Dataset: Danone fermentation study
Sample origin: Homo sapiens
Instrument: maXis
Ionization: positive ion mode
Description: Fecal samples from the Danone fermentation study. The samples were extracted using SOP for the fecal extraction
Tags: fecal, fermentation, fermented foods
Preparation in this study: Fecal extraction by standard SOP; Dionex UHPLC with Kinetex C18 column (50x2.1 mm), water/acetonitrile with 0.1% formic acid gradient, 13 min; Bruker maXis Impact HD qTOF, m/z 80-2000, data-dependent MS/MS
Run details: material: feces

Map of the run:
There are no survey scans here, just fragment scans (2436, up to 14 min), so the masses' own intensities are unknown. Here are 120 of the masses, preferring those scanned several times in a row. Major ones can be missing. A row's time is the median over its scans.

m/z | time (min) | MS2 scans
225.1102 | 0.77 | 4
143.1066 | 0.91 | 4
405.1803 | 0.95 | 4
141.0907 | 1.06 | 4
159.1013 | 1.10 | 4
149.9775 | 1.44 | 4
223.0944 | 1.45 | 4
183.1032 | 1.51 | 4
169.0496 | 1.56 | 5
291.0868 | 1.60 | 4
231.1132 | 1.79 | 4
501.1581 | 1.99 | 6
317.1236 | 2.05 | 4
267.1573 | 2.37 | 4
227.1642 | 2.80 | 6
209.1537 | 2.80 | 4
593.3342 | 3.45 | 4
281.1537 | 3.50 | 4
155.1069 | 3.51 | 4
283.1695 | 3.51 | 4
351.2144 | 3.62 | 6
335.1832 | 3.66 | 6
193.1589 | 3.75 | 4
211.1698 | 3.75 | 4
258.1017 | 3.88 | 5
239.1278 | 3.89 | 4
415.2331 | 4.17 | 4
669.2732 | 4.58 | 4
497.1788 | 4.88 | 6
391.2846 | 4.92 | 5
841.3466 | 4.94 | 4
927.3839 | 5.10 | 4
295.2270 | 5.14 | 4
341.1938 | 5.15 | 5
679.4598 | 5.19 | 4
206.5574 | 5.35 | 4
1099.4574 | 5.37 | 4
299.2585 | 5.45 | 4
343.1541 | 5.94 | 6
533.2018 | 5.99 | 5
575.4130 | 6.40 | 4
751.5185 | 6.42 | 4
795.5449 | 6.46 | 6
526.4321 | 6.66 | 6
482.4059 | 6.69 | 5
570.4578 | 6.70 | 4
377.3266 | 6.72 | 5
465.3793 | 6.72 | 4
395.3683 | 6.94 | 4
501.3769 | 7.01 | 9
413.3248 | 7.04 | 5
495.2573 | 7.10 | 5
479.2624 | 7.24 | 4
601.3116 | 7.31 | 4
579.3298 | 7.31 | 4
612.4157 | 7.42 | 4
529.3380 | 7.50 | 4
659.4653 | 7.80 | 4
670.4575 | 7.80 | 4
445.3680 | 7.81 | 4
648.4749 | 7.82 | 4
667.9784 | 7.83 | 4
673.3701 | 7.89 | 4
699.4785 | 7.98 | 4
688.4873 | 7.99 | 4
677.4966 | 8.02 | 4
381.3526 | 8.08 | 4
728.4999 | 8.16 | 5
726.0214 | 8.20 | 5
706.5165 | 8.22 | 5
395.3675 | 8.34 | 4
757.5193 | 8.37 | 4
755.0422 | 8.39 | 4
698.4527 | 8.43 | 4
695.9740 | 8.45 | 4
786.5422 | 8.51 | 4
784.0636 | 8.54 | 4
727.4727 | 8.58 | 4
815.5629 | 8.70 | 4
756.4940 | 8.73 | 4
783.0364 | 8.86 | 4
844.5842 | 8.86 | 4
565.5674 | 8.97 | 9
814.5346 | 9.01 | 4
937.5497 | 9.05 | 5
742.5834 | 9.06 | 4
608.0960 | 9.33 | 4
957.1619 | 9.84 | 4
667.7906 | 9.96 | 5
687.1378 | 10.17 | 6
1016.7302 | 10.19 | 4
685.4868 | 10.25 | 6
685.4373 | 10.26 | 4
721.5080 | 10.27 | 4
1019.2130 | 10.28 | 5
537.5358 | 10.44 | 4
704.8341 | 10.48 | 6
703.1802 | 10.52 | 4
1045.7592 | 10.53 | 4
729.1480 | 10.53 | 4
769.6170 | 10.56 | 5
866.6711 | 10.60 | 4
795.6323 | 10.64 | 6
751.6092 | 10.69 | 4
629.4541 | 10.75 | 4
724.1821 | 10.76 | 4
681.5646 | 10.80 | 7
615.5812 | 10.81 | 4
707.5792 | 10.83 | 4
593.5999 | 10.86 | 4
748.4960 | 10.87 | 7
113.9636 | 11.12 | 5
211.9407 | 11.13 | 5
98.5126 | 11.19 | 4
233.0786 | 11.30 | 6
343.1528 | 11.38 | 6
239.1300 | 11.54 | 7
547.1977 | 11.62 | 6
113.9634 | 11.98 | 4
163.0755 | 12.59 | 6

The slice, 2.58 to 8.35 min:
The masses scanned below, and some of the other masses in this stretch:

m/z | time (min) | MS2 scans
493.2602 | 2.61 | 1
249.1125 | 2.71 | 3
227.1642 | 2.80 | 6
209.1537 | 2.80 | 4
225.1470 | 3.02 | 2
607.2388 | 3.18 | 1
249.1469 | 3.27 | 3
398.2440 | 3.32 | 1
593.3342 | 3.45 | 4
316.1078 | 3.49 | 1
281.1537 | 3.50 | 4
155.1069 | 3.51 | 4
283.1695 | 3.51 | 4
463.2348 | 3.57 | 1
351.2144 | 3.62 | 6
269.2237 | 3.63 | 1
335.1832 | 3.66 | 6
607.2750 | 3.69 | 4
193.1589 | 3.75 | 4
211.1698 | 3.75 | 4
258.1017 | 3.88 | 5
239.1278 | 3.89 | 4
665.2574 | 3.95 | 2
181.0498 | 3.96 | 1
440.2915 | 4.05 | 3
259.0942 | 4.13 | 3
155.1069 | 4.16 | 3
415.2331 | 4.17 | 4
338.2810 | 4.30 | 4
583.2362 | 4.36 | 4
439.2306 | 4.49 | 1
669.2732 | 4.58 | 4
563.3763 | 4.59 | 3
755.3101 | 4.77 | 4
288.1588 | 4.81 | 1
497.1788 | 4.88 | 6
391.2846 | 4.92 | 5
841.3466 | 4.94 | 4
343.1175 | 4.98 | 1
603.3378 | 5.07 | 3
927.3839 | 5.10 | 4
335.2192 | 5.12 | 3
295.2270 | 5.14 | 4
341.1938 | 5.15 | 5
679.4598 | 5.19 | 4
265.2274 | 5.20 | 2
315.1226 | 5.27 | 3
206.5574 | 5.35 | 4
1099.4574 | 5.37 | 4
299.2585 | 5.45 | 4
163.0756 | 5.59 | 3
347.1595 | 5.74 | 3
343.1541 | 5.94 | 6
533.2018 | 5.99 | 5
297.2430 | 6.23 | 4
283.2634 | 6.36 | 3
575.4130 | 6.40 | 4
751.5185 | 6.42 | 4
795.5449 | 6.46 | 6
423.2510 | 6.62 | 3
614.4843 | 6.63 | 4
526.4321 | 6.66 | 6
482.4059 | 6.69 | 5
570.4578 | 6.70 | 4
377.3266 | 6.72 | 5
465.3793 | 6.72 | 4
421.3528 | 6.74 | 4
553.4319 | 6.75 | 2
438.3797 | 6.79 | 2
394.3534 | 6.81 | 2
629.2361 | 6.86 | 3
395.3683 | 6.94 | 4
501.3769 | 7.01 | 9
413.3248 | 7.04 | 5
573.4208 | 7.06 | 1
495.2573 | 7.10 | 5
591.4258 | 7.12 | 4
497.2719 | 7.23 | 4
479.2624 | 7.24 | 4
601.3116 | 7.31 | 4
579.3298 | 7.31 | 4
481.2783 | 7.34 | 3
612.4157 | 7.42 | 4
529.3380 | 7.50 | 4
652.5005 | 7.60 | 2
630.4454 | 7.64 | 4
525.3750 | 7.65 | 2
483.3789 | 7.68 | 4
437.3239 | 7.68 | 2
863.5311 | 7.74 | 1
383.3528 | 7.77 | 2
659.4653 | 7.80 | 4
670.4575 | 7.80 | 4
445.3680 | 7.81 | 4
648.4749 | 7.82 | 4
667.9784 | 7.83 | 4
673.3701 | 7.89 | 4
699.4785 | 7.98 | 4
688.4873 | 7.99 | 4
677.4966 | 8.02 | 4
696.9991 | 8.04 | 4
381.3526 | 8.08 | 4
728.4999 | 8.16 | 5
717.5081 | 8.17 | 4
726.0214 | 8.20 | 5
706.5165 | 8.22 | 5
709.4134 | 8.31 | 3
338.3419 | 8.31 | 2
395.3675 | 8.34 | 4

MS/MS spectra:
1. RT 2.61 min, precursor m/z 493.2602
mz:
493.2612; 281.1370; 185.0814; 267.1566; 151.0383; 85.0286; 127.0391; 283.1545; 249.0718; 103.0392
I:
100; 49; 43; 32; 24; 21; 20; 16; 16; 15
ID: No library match. No confident formula. Low-mass fragments fit 127.0391 C6H7O3+, 103.0392 C4H7O3+, 85.0286 C4H5O2+.

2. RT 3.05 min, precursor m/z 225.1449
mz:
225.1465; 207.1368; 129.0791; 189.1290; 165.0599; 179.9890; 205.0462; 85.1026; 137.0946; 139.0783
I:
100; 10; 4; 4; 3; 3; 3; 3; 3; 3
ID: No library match. No confident formula.

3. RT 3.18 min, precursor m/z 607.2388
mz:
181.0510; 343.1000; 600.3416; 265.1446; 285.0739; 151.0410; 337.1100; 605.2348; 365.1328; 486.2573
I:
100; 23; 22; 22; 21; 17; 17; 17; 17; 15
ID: Best ion formula, uncertain: C30H39O13+. This ion alone may not settle the call.

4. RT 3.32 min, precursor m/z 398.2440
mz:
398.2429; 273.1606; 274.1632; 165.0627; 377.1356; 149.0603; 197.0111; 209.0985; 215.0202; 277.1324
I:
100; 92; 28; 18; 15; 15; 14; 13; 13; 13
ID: Best ion formula, uncertain: C23H32N3O3+. This scan alone may not settle the call.

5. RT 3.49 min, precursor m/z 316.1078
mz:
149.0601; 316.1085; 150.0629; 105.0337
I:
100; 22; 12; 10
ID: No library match. No confident formula.

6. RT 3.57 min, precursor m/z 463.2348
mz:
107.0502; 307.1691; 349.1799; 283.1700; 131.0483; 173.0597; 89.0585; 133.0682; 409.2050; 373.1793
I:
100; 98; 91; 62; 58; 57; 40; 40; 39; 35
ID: Composition C25H35O8+; not identified further. This scan alone may not settle the call.

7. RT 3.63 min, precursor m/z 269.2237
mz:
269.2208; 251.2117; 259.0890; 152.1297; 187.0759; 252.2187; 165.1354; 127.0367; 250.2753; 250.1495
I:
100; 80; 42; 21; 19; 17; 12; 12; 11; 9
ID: Best ion formula, uncertain: C15H29N2O2+. This scan alone may not settle the call.

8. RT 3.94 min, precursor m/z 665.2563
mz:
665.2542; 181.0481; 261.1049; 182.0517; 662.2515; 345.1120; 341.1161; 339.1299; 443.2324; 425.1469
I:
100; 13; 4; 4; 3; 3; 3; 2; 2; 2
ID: Ion C34H42NaO12+, likely [M+Na]+ of C34H42O12; structure open. (p = 0.90). Likely class: Tannins. This ion alone may not settle the call.
Fragment ions:
  665.2542 = C34H42NaO12+ precursor
  345.1120 = C22H17O4+
  339.1299 = C13H23O10+
  181.0481 = C7H10NaO4+

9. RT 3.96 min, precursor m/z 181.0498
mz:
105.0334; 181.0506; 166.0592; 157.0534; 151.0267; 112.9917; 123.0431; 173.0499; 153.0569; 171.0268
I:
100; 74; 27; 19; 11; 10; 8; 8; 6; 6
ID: Best ion formula, uncertain: C9H9O4+. Possibly formed in the source. (p = 0.83).
Fragment ions:
  181.0506 = C9H9O4+ precursor
  123.0431 = C7H7O2+ loss of C2H2O2
  105.0334 = C7H5O+ loss of C2H4O3

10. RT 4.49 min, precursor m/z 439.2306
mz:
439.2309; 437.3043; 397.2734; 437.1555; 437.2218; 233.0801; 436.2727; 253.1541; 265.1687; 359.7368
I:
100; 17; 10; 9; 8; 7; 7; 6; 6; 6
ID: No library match. No confident formula.

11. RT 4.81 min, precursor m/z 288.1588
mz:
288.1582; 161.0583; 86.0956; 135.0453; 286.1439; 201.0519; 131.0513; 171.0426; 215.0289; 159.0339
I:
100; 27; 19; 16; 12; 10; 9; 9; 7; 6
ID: Best ion formula, uncertain: C17H22NO3+.

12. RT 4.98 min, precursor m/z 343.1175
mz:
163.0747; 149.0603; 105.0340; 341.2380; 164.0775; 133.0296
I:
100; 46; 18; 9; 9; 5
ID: Ion C19H19O6+, likely [M+H]+ of C19H18O6; structure open. (p = 0.73).
Fragment ions:
  163.0747 = C10H11O2+ loss of C9H8O4
  149.0603 = C9H9O2+ loss of C10H10O4
  105.0340 = C7H5O+

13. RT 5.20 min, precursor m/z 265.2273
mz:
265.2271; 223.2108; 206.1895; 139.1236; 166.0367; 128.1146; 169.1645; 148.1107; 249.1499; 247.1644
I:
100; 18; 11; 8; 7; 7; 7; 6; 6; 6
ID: Best ion formula, uncertain: C16H29N2O+. This scan alone may not settle the call.

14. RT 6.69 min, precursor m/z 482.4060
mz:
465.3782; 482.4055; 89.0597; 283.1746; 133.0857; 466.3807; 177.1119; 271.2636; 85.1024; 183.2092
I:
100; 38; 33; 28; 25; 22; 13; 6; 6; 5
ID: Ion C25H56NO7+, likely [M+NH4]+ of C25H52O7; structure open. (p = 0.90).
Structure candidates for C25H52O7 [M+NH4]+, most likely first:
  CCCCCCCCCCCCCOCCOCCOCCOCCOCCOCCO: 0.33
  CC(C)CCCCCCCCCCOCCOCCOCCOCCOCCOCCO: 0.15
  something else: 0.52
Fragment ions:
  482.4055 = C25H56NO7+ precursor
  465.3782 = C25H53O7+ loss of NH3
  283.1746 = C12H27O7+ loss of C13H29N

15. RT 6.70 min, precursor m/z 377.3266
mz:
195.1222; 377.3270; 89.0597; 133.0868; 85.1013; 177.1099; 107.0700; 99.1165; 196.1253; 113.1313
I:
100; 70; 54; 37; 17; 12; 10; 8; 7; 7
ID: Ion C21H45O5+, likely [M+H]+ of C21H44O5; structure open. (p = 0.99).
Structure candidates for C21H44O5 [M+H]+, most likely first:
  2-[2-[2-(2-tridecoxyethoxy)ethoxy]ethoxy]ethanol, CCCCCCCCCCCCCOCCOCCOCCOCCO: 0.43
  2-[2-[2-[2-(11-methyldodecoxy)ethoxy]ethoxy]ethoxy]ethanol, CC(C)CCCCCCCCCCOCCOCCOCCOCCO: 0.05
  something else: 0.52
Fragment ions:
  377.3270 = C21H45O5+ precursor
  195.1222 = C8H19O5+ loss of C13H26
  107.0700 = C4H11O3+
  99.1165 = C7H15+
  85.1013 = C6H13+

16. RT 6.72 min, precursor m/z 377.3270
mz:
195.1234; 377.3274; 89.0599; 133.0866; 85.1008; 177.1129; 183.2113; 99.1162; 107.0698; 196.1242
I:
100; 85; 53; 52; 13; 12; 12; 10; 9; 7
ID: Ion C21H45O5+, likely [M+H]+ of C21H44O5; structure open. (p = 0.99). Likely class: Organooxygen compounds.
Structure candidates for C21H44O5 [M+H]+, most likely first:
  2-[2-[2-(2-tridecoxyethoxy)ethoxy]ethoxy]ethanol, CCCCCCCCCCCCCOCCOCCOCCOCCO: 0.43
  2-[2-[2-[2-(11-methyldodecoxy)ethoxy]ethoxy]ethoxy]ethanol, CC(C)CCCCCCCCCCOCCOCCOCCOCCO: 0.05
  something else: 0.52
Fragment ions:
  377.3274 = C21H45O5+ precursor
  195.1234 = C8H19O5+ loss of C13H26
  183.2113 = C13H27+ loss of C8H18O5
  107.0698 = C4H11O3+
  99.1162 = C7H15+
  85.1008 = C6H13+

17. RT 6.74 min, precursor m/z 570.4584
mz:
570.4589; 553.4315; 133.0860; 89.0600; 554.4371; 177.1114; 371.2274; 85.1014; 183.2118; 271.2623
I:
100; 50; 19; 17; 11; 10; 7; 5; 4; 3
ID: Ion C29H64NO9+, likely [M+NH4]+ of C29H60O9; structure open. (p = 0.97).
Structure candidates for C29H60O9 [M+NH4]+, most likely first:
  CCCCCCCCCCCCCOCCOCCOCCOCCOCCOCCOCCOCCO: 0.33
  CC(C)CCCCCCCCCCOCCOCCOCCOCCOCCOCCOCCOCCO: 0.07
  something else: 0.60
Fragment ions:
  570.4589 = C29H64NO9+ precursor
  553.4315 = C29H61O9+ loss of NH3
  371.2274 = C16H35O9+ loss of C13H29N
  271.2623 = C17H35O2+
  177.1114 = C8H17O4+
  133.0860 = C6H13O3+
  89.0600 = C4H9O2+
  85.1014 = C6H13+

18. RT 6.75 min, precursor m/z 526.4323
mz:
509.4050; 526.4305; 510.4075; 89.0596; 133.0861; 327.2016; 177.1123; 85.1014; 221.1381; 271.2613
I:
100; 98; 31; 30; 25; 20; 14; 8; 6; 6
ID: Ion C27H60NO8+, likely [M+NH4]+ of C27H56O8; structure open. (p = 0.92).
Structure candidates for C27H56O8 [M+NH4]+, most likely first:
  CCCCCCCCCCCCCOCCOCCOCCOCCOCCOCCOCCO: 0.23
  CC(C)CCCCCCCCCCOCCOCCOCCOCCOCCOCCOCCO: 0.16
  something else: 0.61
Fragment ions:
  526.4305 = C27H60NO8+ precursor
  509.4050 = C27H57O8+ loss of NH3
  327.2016 = C14H31O8+ loss of C13H29N
  85.1014 = C6H13+

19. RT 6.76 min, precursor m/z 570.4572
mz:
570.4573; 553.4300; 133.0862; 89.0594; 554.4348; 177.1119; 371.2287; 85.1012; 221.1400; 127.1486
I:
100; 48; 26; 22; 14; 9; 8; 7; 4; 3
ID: Ion C29H64NO9+, likely [M+NH4]+ of C29H60O9; structure open. (p = 0.96). Likely class: Organooxygen compounds.
Structure candidates for C29H60O9 [M+NH4]+, most likely first:
  CCCCCCCCCCCCCOCCOCCOCCOCCOCCOCCOCCOCCO: 0.33
  CC(C)CCCCCCCCCCOCCOCCOCCOCCOCCOCCOCCOCCO: 0.07
  something else: 0.60
Fragment ions:
  570.4573 = C29H64NO9+ precursor
  553.4300 = C29H61O9+ loss of NH3
  371.2287 = C16H35O9+ loss of C13H29N
  177.1119 = C8H17O4+
  133.0862 = C6H13O3+
  127.1486 = C9H19+
  89.0594 = C4H9O2+
  85.1012 = C6H13+

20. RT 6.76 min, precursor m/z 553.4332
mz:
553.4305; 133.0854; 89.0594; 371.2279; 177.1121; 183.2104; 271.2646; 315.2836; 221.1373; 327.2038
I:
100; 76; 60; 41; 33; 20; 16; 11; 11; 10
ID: Elutes with scan 17, and the two masses fit one molecule, C29H60O9, as [M+NH4]+ there and [M+H]+ here. The ion is then C29H61O9+.
Structure candidates for C29H60O9 [M+H]+, most likely first:
  CCCCCCCCCCCCCOCCOCCOCCOCCOCCOCCOCCOCCO: 0.36
  CC(C)CCCCCCCCCCOCCOCCOCCOCCOCCOCCOCCOCCO: 0.05
  something else: 0.59
Fragment ions:
  553.4305 = C29H61O9+ precursor
  371.2279 = C16H35O9+ loss of C13H26
  221.1373 = C10H21O5+
  183.2104 = C13H27+
  177.1121 = C8H17O4+
  133.0854 = C6H13O3+
  89.0594 = C4H9O2+

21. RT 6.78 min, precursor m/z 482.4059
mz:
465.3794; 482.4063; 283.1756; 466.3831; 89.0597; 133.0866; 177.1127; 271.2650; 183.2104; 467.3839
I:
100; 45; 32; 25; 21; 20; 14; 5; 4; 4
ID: Ion C25H56NO7+, likely [M+NH4]+ of C25H52O7; structure open. (p = 0.90).
Structure candidates for C25H52O7 [M+NH4]+, most likely first:
  CCCCCCCCCCCCCOCCOCCOCCOCCOCCOCCO: 0.33
  CC(C)CCCCCCCCCCOCCOCCOCCOCCOCCOCCO: 0.15
  something else: 0.52
Fragment ions:
  482.4063 = C25H56NO7+ precursor
  465.3794 = C25H53O7+ loss of NH3
  283.1756 = C12H27O7+ loss of C13H29N
  183.2104 = C13H27+

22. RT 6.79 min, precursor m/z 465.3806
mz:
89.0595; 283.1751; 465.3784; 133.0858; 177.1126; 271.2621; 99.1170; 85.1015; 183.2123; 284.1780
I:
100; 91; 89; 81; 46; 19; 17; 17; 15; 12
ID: Appears at about the same time as scan 14, and the two masses fit one molecule, C25H52O7, as [M+NH4]+ there and [M+H]+ here. That would make the ion C25H53O7+.
Structure candidates for C25H52O7 [M+H]+, most likely first:
  CCCCCCCCCCCCCOCCOCCOCCOCCOCCOCCO: 0.34
  CC(C)CCCCCCCCCCOCCOCCOCCOCCOCCOCCO: 0.13
  something else: 0.53
Fragment ions:
  465.3784 = C25H53O7+ precursor
  283.1751 = C12H27O7+ loss of C13H26
  271.2621 = C17H35O2+ loss of C8H18O5
  99.1170 = C7H15+
  85.1015 = C6H13+

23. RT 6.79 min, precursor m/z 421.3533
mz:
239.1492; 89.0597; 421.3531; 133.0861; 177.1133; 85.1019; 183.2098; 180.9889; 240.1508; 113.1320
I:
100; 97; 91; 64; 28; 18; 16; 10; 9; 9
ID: Level 3: related to the [M+H]+ ion of Laureth-5, CCCCCCCCCCCCOCCOCCOCCOCCOCCO, with +CH2 (+14.0157 Da). Likely C23H48O6, observed as [M+H]+. Reads as one more CH2 (methylated form or homolog). The formula is firmer than the structure.
Fragment ions:
  421.3531 = C23H49O6+ precursor
  239.1492 = C10H23O6+ loss of C13H26
  183.2098 = C13H27+
  113.1320 = C8H17+
  85.1019 = C6H13+

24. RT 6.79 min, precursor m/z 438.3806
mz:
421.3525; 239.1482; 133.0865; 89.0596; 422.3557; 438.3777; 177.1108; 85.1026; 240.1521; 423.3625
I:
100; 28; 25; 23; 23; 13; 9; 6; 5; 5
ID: Elutes with scan 23, and together they fit one molecule, C23H48O6, as [M+H]+ there and [M+NH4]+ here. That would make the ion C23H52NO6+.
Structure candidates for C23H48O6 [M+NH4]+, most likely first:
  2-[2-[2-[2-(2-tridecoxyethoxy)ethoxy]ethoxy]ethoxy]ethanol, CCCCCCCCCCCCCOCCOCCOCCOCCOCCO: 0.37
  CCCCCCCCCCC(C)COCCOCCOCCOCCOCCO (in silico): 0.03
  something else: 0.60
Fragment ions:
  438.3777 = C23H52NO6+ precursor
  421.3525 = C23H49O6+ loss of NH3
  239.1482 = C10H23O6+ loss of C13H29N

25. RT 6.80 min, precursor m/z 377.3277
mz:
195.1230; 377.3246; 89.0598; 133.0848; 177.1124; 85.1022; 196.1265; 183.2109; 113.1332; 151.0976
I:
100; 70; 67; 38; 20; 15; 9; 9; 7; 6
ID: Ion C21H45O5+, likely [M+H]+ of C21H44O5; structure open. (p = 0.98). Likely class: Organooxygen compounds.
Structure candidates for C21H44O5 [M+H]+, most likely first:
  2-[2-[2-(2-tridecoxyethoxy)ethoxy]ethoxy]ethanol, CCCCCCCCCCCCCOCCOCCOCCOCCO: 0.43
  2-[2-[2-[2-(11-methyldodecoxy)ethoxy]ethoxy]ethoxy]ethanol, CC(C)CCCCCCCCCCOCCOCCOCCOCCO: 0.05
  something else: 0.52
Fragment ions:
  377.3246 = C21H45O5+ precursor
  195.1230 = C8H19O5+ loss of C13H26
  183.2109 = C13H27+ loss of C8H18O5
  113.1332 = C8H17+

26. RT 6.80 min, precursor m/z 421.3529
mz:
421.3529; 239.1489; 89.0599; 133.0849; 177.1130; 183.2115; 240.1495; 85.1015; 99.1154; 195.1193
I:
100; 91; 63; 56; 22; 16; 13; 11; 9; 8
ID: Ion C23H49O6+, likely [M+H]+ of C23H48O6; structure open. (p = 0.96). Likely class: Organooxygen compounds.
Structure candidates for C23H48O6 [M+H]+, most likely first:
  2-[2-[2-[2-(2-tridecoxyethoxy)ethoxy]ethoxy]ethoxy]ethanol, CCCCCCCCCCCCCOCCOCCOCCOCCOCCO: 0.46
  CC(C)CC(C)CC(C)CC(C)COCCOCCOCCOCCOCCO: 0.04
  CC(C)CC(C)CCCC(C)CCOCCOCCOCCOCCOCCO: 0.03
  something else: 0.47
Fragment ions:
  421.3529 = C23H49O6+ precursor
  239.1489 = C10H23O6+ loss of C13H26
  183.2115 = C13H27+
  85.1015 = C6H13+

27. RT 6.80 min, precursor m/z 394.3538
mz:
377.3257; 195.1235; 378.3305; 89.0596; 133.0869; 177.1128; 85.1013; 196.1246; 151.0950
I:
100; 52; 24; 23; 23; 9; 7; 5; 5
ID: Ion C21H48NO5+, likely [M+NH4]+ of C21H44O5; structure open. (p = 0.92).
Structure candidates for C21H44O5 [M+NH4]+, most likely first:
  2-[2-[2-(2-tridecoxyethoxy)ethoxy]ethoxy]ethanol, CCCCCCCCCCCCCOCCOCCOCCOCCO: 0.26
  2-[2-[2-[2-(11-methyldodecoxy)ethoxy]ethoxy]ethoxy]ethanol, CC(C)CCCCCCCCCCOCCOCCOCCOCCO: 0.03
  something else: 0.71
Fragment ions:
  377.3257 = C21H45O5+ loss of NH3
  195.1235 = C8H19O5+ loss of C13H29N
  85.1013 = C6H13+

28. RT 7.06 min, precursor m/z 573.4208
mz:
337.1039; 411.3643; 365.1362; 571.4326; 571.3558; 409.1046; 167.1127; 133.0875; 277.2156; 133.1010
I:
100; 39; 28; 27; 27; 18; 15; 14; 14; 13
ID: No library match. No confident formula. Low-mass fragments fit 133.1010 C10H13+.

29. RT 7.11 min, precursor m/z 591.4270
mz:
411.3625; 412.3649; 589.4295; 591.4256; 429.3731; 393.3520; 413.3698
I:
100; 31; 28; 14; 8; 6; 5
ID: Ion C35H59O7+, likely [M+H]+ of C35H58O7; structure open. (p = 0.95).
Structure candidates for C35H58O7 [M+H]+, most likely first:
  CCC(CCC(C)C1CCC2C3C(=O)C=C4CC(OC5OC(CO)C(O)C(O)C5O)CCC4(C)C3CCC12C)C(C)C: 0.47
  something else: 0.53
Fragment ions:
  591.4256 = C35H59O7+ precursor
  429.3731 = C29H49O2+ loss of C6H10O5
  411.3625 = C29H47O+ loss of C6H12O6
  393.3520 = C29H45+ loss of C6H14O7

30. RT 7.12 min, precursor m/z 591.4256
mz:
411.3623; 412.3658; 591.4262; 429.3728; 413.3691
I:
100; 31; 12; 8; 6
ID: Ion C35H59O7+, likely [M+H]+ of C35H58O7; structure open. (p = 0.95).
Structure candidates for C35H58O7 [M+H]+, most likely first:
  CCC(CCC(C)C1CCC2C3C(=O)C=C4CC(OC5OC(CO)C(O)C(O)C5O)CCC4(C)C3CCC12C)C(C)C: 0.47
  something else: 0.53
Fragment ions:
  591.4262 = C35H59O7+ precursor
  429.3728 = C29H49O2+ loss of C6H10O5
  411.3623 = C29H47O+ loss of C6H12O6

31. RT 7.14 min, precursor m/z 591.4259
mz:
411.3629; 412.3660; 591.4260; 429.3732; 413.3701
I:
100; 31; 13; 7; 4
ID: Ion C35H59O7+, likely [M+H]+ of C35H58O7; structure open. (p = 0.95).
Structure candidates for C35H58O7 [M+H]+, most likely first:
  CCC(CCC(C)C1CCC2C3C(=O)C=C4CC(OC5OC(CO)C(O)C(O)C5O)CCC4(C)C3CCC12C)C(C)C: 0.47
  something else: 0.53
Fragment ions:
  591.4260 = C35H59O7+ precursor
  429.3732 = C29H49O2+ loss of C6H10O5
  411.3629 = C29H47O+ loss of C6H12O6

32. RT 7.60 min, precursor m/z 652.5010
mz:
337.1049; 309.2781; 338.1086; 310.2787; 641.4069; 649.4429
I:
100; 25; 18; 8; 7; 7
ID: Composition C34H70NO10+; not identified further.

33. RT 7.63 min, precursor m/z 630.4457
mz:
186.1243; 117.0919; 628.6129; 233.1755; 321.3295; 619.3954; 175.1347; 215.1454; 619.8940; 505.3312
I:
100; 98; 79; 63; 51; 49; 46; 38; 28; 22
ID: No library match. No confident formula. Low-mass fragments fit 117.0919 C6H13O2+.

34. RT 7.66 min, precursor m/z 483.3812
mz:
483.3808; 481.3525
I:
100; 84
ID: Best ion formula, uncertain: C30H52NaO3+. This scan alone may not settle the call.

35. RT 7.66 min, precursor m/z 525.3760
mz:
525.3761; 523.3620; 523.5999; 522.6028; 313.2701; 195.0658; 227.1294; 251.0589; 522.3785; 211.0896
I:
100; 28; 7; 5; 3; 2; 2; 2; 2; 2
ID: Best ion formula, uncertain: C28H54NaO7+. This scan alone may not settle the call.

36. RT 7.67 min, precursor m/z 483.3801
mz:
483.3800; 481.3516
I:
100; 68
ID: Best ion formula, uncertain: C30H52NaO3+. This scan alone may not settle the call.

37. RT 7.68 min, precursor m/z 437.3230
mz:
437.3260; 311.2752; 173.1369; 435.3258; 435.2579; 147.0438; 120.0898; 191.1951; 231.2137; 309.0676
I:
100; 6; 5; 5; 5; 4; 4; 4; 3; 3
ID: Best ion formula, uncertain: C26H45O5+. This scan alone may not settle the call.

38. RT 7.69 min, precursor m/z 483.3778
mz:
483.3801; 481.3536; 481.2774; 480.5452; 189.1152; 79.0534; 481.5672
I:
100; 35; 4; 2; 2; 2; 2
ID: Best ion formula, uncertain: C30H52NaO3+. This scan alone may not settle the call.

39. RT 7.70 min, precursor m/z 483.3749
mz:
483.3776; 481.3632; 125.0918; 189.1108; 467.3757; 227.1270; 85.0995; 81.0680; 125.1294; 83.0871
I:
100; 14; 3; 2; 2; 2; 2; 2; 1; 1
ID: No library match. No confident formula.

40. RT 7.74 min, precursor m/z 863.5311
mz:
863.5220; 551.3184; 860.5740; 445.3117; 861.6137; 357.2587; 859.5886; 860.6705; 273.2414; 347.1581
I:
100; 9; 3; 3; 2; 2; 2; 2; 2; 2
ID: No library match. No confident formula.

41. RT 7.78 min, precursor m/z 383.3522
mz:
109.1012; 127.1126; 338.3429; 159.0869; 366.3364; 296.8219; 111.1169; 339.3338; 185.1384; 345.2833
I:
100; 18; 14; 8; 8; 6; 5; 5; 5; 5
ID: Composition C24H47O3+; not identified further. (p = 0.98).
Fragment ions:
  127.1126 = C8H15O+
  111.1169 = C8H15+
  109.1012 = C8H13+

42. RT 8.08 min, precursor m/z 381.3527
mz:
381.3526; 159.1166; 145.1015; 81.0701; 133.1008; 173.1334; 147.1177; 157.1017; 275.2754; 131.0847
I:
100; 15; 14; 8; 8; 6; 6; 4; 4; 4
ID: Composition C28H45+; not identified further. (p = 0.97). Likely class: Steroids and steroid derivatives.
Fragment ions:
  381.3526 = C28H45+ precursor
  159.1166 = C12H15+
  157.1017 = C12H13+
  147.1177 = C11H15+
  145.1015 = C11H13+
  133.1008 = C10H13+
  131.0847 = C10H11+
  81.0701 = C6H9+

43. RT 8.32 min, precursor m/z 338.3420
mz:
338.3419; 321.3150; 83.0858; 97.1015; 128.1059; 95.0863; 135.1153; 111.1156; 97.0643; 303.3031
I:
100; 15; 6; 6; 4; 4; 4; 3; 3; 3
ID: Ion C22H44NO+, likely [M+H]+ of C22H43NO; structure open. (p = 0.96).
Fragment ions:
  338.3419 = C22H44NO+ precursor
  321.3150 = C22H41O+ loss of NH3
  303.3031 = C22H39+ loss of H2O + NH3
  97.1015 = C7H13+
  97.0643 = C6H9O+
  95.0863 = C7H11+
  83.0858 = C6H11+

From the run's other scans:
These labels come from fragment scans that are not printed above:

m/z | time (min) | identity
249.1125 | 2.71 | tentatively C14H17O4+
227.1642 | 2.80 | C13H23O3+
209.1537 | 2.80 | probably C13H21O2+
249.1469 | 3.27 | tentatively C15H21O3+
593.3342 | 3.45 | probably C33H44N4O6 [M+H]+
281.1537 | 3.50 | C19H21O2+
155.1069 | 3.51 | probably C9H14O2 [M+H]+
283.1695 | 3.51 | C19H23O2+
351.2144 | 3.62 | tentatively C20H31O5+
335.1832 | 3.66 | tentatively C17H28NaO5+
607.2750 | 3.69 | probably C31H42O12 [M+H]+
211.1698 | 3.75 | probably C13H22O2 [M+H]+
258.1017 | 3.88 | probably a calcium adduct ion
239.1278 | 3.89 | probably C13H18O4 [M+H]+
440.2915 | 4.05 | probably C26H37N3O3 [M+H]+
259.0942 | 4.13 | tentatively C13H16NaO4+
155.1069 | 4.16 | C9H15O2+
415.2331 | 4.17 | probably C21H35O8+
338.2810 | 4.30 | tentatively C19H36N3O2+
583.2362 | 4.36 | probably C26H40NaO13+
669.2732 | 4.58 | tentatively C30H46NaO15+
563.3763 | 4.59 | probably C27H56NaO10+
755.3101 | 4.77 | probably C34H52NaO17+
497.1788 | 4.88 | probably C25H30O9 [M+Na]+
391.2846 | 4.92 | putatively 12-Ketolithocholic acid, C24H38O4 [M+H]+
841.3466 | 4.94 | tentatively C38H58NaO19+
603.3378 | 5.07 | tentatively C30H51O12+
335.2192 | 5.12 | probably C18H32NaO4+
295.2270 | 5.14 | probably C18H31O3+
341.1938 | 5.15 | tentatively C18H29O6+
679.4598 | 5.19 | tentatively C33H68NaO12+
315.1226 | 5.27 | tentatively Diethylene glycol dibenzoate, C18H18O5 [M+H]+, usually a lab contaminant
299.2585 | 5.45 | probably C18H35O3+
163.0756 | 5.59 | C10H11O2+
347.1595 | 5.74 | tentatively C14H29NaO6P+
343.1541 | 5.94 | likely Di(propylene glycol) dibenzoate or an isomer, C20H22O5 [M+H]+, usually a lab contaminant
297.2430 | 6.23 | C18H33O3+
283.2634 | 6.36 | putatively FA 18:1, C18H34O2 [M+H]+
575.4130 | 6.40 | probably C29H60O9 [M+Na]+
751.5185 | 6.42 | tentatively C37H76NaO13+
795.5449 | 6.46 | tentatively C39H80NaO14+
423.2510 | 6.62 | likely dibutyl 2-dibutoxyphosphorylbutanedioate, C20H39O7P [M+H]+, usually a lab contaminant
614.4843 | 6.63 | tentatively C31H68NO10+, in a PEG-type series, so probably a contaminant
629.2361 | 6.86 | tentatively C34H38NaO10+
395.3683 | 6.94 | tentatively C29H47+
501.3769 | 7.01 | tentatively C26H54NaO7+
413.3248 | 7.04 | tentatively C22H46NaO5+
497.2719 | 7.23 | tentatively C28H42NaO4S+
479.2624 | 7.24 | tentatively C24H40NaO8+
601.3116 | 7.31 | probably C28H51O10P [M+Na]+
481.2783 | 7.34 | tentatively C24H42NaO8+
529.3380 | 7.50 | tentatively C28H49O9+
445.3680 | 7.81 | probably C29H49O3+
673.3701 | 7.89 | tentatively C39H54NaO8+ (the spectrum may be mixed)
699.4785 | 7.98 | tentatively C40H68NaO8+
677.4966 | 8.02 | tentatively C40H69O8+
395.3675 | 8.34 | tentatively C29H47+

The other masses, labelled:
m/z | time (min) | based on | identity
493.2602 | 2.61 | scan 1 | unknown
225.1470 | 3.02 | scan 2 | unknown
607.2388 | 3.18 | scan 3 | tentatively C30H39O13+
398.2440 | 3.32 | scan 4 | tentatively C23H32N3O3+
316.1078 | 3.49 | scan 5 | unknown
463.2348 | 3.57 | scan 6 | probably C25H35O8+
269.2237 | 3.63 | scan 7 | tentatively C15H29N2O2+
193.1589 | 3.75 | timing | probably [M+H-H2O]+ of the molecule that gives 211.1698 (C13H22O2)
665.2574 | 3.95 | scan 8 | probably C34H42O12 [M+Na]+
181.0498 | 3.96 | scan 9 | tentatively C9H9O4+
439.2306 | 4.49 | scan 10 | unknown
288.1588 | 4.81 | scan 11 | tentatively C17H22NO3+
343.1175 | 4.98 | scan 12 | probably C19H18O6 [M+H]+
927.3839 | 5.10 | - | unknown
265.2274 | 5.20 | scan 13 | tentatively C16H29N2O+
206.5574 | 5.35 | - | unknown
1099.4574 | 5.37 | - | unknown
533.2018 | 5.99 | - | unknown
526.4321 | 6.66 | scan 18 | probably C27H56O8 [M+NH4]+, in a PEG-type series, so probably a contaminant
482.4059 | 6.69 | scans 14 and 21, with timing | probably [M+NH4]+ of the molecule that gives 465.3793 (C25H52O7), in a PEG-type series, so probably a contaminant
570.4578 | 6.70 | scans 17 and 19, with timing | probably [M+NH4]+ of the molecule that gives 553.4319 (C29H60O9), in a PEG-type series, so probably a contaminant
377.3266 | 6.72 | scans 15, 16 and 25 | probably C21H44O5 [M+H]+, in a PEG-type series, so probably a contaminant
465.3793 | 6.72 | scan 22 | probably C25H52O7 [M+H]+, in a PEG-type series, so probably a contaminant
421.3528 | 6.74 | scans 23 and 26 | probably C23H48O6 [M+H]+, in a PEG-type series, so probably a contaminant
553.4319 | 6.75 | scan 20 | probably C29H60O9 [M+H]+, in a PEG-type series, so probably a contaminant
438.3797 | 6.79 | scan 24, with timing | probably [M+NH4]+ of the molecule that gives 421.3528 (C23H48O6), in a PEG-type series, so probably a contaminant
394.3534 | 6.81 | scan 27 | probably C21H44O5 [M+NH4]+, in a PEG-type series, so probably a contaminant
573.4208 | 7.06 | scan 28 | unknown
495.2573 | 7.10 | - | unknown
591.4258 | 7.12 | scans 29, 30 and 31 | probably C35H58O7 [M+H]+
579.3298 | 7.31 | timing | probably [M+H]+ of the molecule that gives 601.3116 (C28H51O10P)
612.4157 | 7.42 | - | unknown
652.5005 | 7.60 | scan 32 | probably C34H70NO10+
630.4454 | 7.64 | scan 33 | unknown
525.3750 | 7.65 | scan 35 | tentatively C28H54NaO7+
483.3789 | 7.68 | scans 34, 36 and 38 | tentatively C30H52NaO3+
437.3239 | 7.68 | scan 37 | tentatively C26H45O5+
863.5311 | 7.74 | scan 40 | unknown
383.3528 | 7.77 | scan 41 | C24H47O3+
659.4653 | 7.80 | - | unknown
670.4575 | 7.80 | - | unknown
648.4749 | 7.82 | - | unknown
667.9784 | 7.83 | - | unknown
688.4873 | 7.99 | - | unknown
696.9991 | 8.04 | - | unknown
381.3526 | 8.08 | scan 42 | C28H45+
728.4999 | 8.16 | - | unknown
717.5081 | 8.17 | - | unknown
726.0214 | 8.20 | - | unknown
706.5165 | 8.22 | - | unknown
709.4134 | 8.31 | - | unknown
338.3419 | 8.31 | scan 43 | probably C22H43NO [M+H]+

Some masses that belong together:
- At 3.75 min, 2 masses probably come from one molecule, C13H22O2: 211.1698 [M+H]+ and 193.1589 [M+H-H2O]+.
- At 6.72 min, 2 masses probably come from one molecule, C25H52O7, in a PEG-type series, so probably a contaminant: 465.3793 [M+H]+ and 482.4059 [M+NH4]+.
- At 6.74 min, 2 masses probably come from one molecule, C23H48O6, in a PEG-type series, so probably a contaminant: 421.3528 [M+H]+ and 438.3797 [M+NH4]+.
- At 6.75 min, 2 masses probably come from one molecule, C29H60O9, in a PEG-type series, so probably a contaminant: 553.4319 [M+H]+ and 570.4578 [M+NH4]+.
- At 7.31 min, 2 masses probably come from one molecule, C28H51O10P: 601.3116 [M+Na]+ and 579.3298 [M+H]+.